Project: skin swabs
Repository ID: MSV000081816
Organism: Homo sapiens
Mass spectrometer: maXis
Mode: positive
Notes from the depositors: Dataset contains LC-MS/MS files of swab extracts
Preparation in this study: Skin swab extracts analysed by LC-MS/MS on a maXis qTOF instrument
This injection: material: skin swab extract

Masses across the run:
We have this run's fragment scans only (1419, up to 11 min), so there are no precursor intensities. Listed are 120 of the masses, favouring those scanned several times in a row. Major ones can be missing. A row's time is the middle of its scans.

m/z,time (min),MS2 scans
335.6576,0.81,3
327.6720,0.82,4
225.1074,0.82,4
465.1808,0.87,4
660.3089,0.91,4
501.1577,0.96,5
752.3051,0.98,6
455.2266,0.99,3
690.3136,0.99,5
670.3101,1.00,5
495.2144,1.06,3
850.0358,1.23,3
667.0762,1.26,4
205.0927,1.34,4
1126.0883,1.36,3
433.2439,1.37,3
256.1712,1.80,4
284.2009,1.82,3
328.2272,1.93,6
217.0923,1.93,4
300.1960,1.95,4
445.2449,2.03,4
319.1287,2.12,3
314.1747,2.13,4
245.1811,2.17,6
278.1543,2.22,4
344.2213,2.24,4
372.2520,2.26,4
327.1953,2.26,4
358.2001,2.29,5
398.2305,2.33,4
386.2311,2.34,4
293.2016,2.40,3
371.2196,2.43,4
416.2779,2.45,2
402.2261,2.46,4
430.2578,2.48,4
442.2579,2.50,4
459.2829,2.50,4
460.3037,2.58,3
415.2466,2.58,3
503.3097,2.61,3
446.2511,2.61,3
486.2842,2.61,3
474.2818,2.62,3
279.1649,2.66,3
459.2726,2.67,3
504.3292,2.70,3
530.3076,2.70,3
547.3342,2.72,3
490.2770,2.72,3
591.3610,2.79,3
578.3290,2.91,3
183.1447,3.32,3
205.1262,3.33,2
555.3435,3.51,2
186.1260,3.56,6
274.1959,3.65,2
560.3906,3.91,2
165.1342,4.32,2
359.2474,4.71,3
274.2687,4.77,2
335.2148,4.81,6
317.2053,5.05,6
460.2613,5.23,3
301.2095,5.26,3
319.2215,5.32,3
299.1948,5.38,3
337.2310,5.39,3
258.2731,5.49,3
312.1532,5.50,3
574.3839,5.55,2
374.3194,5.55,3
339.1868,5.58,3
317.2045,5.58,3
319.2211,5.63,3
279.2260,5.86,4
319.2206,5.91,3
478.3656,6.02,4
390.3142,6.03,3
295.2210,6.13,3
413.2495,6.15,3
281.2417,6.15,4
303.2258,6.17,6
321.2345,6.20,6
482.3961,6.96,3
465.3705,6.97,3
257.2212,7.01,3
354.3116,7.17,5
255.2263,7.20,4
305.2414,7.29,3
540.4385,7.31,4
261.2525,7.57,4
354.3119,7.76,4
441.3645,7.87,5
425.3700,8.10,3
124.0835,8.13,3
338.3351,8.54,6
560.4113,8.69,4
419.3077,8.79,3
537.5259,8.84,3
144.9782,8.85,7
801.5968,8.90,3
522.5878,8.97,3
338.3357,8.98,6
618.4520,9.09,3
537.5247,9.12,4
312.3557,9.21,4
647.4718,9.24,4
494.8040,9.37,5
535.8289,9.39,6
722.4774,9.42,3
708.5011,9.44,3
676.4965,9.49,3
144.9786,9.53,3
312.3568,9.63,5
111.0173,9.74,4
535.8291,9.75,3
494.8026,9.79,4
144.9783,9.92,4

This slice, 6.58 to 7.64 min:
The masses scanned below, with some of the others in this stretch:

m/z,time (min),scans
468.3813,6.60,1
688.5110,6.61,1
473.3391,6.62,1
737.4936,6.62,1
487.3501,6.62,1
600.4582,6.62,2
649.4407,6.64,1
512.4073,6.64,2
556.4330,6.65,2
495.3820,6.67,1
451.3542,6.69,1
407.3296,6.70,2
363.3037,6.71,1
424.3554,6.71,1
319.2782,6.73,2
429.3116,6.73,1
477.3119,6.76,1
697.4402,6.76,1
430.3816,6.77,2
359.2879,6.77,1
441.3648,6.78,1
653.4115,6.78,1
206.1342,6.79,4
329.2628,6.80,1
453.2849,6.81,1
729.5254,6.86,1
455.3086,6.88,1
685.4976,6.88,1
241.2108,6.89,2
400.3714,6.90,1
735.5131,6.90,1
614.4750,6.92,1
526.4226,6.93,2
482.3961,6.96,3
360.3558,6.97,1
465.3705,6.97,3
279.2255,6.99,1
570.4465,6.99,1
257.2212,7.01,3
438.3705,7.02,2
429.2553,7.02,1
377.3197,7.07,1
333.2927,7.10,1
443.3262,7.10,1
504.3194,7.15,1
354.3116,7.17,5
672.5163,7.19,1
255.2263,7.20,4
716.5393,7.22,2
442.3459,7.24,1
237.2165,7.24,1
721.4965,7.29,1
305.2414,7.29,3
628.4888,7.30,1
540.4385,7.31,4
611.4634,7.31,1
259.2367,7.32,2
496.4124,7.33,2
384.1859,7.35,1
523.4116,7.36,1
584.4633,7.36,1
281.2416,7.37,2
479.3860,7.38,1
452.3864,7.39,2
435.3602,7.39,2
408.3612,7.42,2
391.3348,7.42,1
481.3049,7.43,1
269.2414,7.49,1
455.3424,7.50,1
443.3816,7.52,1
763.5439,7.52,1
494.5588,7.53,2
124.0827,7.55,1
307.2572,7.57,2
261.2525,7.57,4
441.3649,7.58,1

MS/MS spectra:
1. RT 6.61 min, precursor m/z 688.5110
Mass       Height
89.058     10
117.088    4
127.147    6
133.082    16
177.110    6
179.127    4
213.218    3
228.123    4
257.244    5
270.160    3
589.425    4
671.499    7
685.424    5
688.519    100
Tentative composition C34H74NO12+. A better scan would help confirm this. Estimated probability 0.85.
Peak assignments: m/z 89.058 C4H9O2+; m/z 127.147 C9H19+; m/z 177.110 C8H17O4+; m/z 179.127 C8H19O4+; m/z 228.123 C11H18NO4+; m/z 257.244 C16H33O2+; m/z 589.425 C32H61O9+; m/z 671.499 C34H71O12+ (loss of NH3); m/z 688.519 precursor

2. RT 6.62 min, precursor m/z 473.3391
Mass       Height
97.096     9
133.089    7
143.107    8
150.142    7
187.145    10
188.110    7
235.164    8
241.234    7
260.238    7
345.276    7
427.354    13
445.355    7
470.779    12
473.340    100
Tentative composition C24H50NaO7+. Another ion of the same compound would help confirm this.

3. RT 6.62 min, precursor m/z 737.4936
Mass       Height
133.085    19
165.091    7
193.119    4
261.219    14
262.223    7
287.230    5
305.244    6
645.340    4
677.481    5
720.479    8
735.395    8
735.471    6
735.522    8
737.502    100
Tentative composition C36H74NaO13+. Another ion of the same compound would help confirm this.

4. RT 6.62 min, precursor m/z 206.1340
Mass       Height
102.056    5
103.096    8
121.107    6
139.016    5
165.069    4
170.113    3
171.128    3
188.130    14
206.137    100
Mass differences fit 2 H2O to 170.113. Small ions: 103.096 C3H11N4+. Formula: undetermined. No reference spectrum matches.

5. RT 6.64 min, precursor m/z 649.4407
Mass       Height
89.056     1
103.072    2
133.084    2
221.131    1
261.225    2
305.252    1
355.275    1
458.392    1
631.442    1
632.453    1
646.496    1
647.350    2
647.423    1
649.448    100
Tentative composition C32H66NaO11+. Another ion of the same compound would help confirm this.

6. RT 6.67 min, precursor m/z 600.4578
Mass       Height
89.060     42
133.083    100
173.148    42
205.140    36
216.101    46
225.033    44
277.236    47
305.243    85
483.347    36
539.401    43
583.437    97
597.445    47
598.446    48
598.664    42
Small ions: 89.060 C4H9O2+. Formula: undetermined. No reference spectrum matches.

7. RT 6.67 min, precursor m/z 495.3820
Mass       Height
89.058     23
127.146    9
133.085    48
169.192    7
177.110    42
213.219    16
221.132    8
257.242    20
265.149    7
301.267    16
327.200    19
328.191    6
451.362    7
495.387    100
Small ions: 127.146 C9H19+, 89.058 C4H9O2+. Formula: undetermined. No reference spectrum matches.

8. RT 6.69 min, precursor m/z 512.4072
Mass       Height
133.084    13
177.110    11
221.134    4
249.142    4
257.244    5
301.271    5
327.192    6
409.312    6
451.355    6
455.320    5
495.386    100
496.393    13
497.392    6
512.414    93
Tentative composition C33H54NO3+. A better scan would help confirm this. Estimated probability 0.81.
Peak assignments: m/z 221.134 C17H17+; m/z 301.271 C18H37O3+; m/z 327.192 C21H27O3+; m/z 409.312 C28H41O2+; m/z 451.355 C31H47O2+ (loss of C2H7NO); m/z 495.386 C33H51O3+ (loss of NH3); m/z 512.414 precursor

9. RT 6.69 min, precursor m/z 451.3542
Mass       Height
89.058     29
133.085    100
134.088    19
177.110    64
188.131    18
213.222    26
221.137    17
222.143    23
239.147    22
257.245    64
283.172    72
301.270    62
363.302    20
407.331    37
Tentative composition C31H47O2+. The call may need more than this one scan.

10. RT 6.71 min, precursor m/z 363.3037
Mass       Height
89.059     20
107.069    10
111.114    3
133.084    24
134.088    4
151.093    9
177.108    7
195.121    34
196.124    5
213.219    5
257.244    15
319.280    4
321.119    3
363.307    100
Small ions: 107.069 C4H11O3+, 89.059 C4H9O2+. Formula: undetermined. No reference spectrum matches.

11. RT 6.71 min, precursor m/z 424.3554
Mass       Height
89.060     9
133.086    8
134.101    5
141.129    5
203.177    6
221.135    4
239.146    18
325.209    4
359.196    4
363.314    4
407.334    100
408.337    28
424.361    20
Small ions: 89.060 C4H9O2+. Tentative formulas, best first: C26H50NOS+, score 0.09. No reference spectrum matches.

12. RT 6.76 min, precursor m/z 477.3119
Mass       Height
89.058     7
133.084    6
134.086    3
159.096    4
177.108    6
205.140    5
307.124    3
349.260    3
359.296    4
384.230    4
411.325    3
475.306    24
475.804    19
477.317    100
Formula: undetermined. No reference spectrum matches.

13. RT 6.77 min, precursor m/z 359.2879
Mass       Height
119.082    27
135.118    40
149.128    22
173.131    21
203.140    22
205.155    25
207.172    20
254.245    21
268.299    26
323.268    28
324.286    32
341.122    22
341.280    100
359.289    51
Mass differences fit H2O to 341.280, 2 H2O to 323.268. Small ions: 135.118 C10H15+. Formula: undetermined. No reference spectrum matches.

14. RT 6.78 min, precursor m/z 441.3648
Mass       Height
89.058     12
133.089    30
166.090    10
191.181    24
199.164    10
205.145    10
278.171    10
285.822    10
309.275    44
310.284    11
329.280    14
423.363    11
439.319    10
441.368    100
Small ions: 89.058 C4H9O2+. Formula: undetermined. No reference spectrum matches.

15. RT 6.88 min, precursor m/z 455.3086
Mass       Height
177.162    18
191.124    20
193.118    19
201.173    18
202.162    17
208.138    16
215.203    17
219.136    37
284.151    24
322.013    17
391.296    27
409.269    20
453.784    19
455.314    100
Mass differences fit C2H6O to 409.269, CH2O2 + H2O to 391.296. Formula: undetermined. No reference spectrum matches.

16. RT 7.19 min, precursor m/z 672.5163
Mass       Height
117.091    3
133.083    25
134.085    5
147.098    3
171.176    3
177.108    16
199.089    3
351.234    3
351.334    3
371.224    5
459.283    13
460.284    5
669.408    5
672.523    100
Tentative composition C34H74NO11+. A better scan would help confirm this.

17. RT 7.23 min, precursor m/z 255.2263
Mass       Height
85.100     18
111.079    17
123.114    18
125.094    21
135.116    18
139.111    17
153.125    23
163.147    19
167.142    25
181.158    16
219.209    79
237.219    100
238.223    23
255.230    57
Formula: undetermined. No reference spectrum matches.

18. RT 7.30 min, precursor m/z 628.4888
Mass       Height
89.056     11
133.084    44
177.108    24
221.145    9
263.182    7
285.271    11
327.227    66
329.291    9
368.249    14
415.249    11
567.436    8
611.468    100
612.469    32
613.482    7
Formula: undetermined. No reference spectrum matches.

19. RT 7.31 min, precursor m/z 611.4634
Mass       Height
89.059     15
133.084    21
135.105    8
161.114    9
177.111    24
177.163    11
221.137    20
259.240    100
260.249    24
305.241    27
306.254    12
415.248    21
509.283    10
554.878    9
Small ions: 89.059 C4H9O2+. Formula: undetermined. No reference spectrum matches.

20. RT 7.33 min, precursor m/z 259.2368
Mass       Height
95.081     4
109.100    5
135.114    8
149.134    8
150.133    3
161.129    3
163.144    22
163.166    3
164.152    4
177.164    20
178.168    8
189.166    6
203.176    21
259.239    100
Tentative formulas, best first: C14H31N2O2+, score 0.11. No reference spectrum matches.

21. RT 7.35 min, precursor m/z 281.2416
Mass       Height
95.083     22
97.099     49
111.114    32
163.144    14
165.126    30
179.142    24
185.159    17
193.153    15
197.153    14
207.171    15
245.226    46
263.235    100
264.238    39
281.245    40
Formula: undetermined. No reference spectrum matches.

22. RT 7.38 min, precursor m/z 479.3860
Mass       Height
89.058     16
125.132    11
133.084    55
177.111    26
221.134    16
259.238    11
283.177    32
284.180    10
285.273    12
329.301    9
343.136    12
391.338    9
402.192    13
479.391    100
Small ions: 125.132 C9H17+, 89.058 C4H9O2+. Formula: undetermined. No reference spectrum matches.

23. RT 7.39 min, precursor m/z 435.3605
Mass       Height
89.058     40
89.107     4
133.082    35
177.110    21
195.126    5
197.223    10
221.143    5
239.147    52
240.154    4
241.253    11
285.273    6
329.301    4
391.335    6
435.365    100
Small ions: 89.107 C4H13N2+, 89.058 C4H9O2+. Formula: undetermined. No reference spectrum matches.

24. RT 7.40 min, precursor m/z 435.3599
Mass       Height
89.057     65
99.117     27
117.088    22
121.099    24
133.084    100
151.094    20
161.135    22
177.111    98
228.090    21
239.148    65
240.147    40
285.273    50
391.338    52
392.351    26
Mass differences fit HNCO to 392.351. Small ions: 99.117 C7H15+. Formula: undetermined. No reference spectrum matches.

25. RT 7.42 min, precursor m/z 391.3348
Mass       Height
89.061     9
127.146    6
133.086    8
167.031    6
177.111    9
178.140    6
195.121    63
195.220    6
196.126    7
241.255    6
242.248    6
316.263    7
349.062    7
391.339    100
Small ions: 89.061 C4H9O2+. Formula: undetermined. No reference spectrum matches.

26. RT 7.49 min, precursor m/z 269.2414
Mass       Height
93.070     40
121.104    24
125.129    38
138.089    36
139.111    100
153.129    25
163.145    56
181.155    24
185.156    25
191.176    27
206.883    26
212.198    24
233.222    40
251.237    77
Mass differences fit 2 H2O to 233.222. Formula: undetermined. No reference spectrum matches.

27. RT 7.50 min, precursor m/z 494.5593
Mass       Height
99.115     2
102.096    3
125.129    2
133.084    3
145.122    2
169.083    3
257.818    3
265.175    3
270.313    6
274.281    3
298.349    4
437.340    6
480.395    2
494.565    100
Tentative composition C34H72N+. A better scan would help confirm this.

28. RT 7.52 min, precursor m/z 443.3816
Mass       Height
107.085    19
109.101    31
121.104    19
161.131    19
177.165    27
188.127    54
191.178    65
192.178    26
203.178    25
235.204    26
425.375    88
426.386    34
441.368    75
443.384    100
Tentative composition C30H49O2+. What was isolated is the M+2 isotope of that ion.

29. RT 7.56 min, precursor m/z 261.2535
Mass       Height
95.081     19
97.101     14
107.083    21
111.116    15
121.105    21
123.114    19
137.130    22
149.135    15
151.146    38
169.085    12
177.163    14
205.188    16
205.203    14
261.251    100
Small ions: 111.116 C8H15+, 97.101 C7H13+. Formula: undetermined. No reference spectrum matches.

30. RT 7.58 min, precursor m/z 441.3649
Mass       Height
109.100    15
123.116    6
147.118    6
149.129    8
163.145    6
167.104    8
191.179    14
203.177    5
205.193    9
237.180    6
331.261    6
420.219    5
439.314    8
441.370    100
Tentative formulas, best first: C25H49N2O4+, score 0.15. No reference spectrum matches.

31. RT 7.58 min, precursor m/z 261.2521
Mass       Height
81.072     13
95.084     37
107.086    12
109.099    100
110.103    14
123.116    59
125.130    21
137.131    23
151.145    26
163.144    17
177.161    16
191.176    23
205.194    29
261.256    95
Formula: undetermined. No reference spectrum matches.

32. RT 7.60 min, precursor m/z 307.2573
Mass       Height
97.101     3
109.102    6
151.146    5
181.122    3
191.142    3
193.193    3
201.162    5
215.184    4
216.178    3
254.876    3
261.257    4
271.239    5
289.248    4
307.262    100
Tentative composition C20H33O2+. What was isolated is the M+2 isotope of that ion.

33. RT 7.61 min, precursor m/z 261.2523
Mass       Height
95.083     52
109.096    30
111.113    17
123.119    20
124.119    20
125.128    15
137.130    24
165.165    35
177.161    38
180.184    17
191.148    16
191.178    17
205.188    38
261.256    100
Mass differences fit C4H8 to 205.188. Formula: undetermined. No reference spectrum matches.

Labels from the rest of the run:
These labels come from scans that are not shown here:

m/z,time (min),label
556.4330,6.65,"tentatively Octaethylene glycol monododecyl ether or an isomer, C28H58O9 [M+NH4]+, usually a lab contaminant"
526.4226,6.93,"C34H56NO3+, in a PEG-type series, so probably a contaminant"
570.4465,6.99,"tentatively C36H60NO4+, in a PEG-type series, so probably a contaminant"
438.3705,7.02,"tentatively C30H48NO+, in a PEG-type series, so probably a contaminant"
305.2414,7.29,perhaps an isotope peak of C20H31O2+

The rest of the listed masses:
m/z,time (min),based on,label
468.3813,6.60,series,"probably a PEG-type polymer or detergent, in a series with steps of C2H4O"
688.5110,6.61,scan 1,tentatively C34H74NO12+
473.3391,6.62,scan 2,tentatively C24H50NaO7+
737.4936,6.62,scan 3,tentatively C36H74NaO13+
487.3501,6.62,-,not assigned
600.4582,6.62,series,"probably a PEG-type polymer or detergent, in a series with steps of C2H4O"
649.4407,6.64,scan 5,tentatively C32H66NaO11+
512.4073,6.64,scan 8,"tentatively C33H54NO3+, in a PEG-type series, so probably a contaminant"
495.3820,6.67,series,"probably a PEG-type polymer or detergent, in a series with steps of C2H4O"
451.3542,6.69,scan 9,"tentatively C31H47O2+, in a PEG-type series, so probably a contaminant"
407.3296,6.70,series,"probably a PEG-type polymer or detergent, in a series with steps of C2H4O"
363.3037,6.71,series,"probably a PEG-type polymer or detergent, in a series with steps of C2H4O"
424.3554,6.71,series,"probably a PEG-type polymer or detergent, in a series with steps of C2H4O"
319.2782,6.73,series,"probably a PEG-type polymer or detergent, in a series with steps of C2H4O"
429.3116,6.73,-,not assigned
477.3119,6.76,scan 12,not assigned
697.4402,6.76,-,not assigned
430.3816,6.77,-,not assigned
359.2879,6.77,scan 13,not assigned
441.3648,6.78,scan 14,not assigned
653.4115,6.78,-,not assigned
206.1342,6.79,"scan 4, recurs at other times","not assigned (perhaps background, or a peak's tail)"
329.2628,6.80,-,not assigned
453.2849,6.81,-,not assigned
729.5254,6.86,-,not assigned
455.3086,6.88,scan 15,not assigned
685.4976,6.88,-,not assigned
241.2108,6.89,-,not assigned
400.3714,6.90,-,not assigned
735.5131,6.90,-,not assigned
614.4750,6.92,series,"probably a PEG-type polymer or detergent, in a series with steps of C2H4O"
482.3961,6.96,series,"probably a PEG-type polymer or detergent, in a series with steps of C2H4O"
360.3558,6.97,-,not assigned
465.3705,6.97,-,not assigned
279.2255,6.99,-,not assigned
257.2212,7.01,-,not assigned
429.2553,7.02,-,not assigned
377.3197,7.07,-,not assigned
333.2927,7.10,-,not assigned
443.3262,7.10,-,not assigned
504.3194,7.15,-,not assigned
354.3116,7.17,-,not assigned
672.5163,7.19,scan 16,"tentatively C34H74NO11+, in a PEG-type series, so probably a contaminant"
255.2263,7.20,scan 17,not assigned
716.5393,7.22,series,"probably a PEG-type polymer or detergent, in a series with steps of C2H4O"
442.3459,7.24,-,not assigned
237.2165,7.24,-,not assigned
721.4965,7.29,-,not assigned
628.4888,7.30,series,"probably a PEG-type polymer or detergent, in a series with steps of C2H4O"
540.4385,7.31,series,"probably a PEG-type polymer or detergent, in a series with steps of C2H4O"
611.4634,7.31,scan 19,not assigned
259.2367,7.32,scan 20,not assigned
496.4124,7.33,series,"probably a PEG-type polymer or detergent, in a series with steps of C2H4O"
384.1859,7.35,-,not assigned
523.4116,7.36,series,"probably a PEG-type polymer or detergent, in a series with steps of C2H4O"
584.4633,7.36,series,"probably a PEG-type polymer or detergent, in a series with steps of C2H4O"
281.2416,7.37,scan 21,not assigned
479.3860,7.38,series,"probably a PEG-type polymer or detergent, in a series with steps of C2H4O"
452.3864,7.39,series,"probably a PEG-type polymer or detergent, in a series with steps of C2H4O"
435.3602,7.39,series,"probably a PEG-type polymer or detergent, in a series with steps of C2H4O"
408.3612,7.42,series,"probably a PEG-type polymer or detergent, in a series with steps of C2H4O"
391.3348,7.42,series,"probably a PEG-type polymer or detergent, in a series with steps of C2H4O"
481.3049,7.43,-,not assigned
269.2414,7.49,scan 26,not assigned
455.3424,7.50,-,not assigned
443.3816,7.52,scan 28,perhaps an isotope peak of C30H49O2+
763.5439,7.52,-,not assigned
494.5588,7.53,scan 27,tentatively C34H72N+
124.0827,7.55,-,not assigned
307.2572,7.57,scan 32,perhaps an isotope peak of C20H33O2+
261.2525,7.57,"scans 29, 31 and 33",not assigned
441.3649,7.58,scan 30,not assigned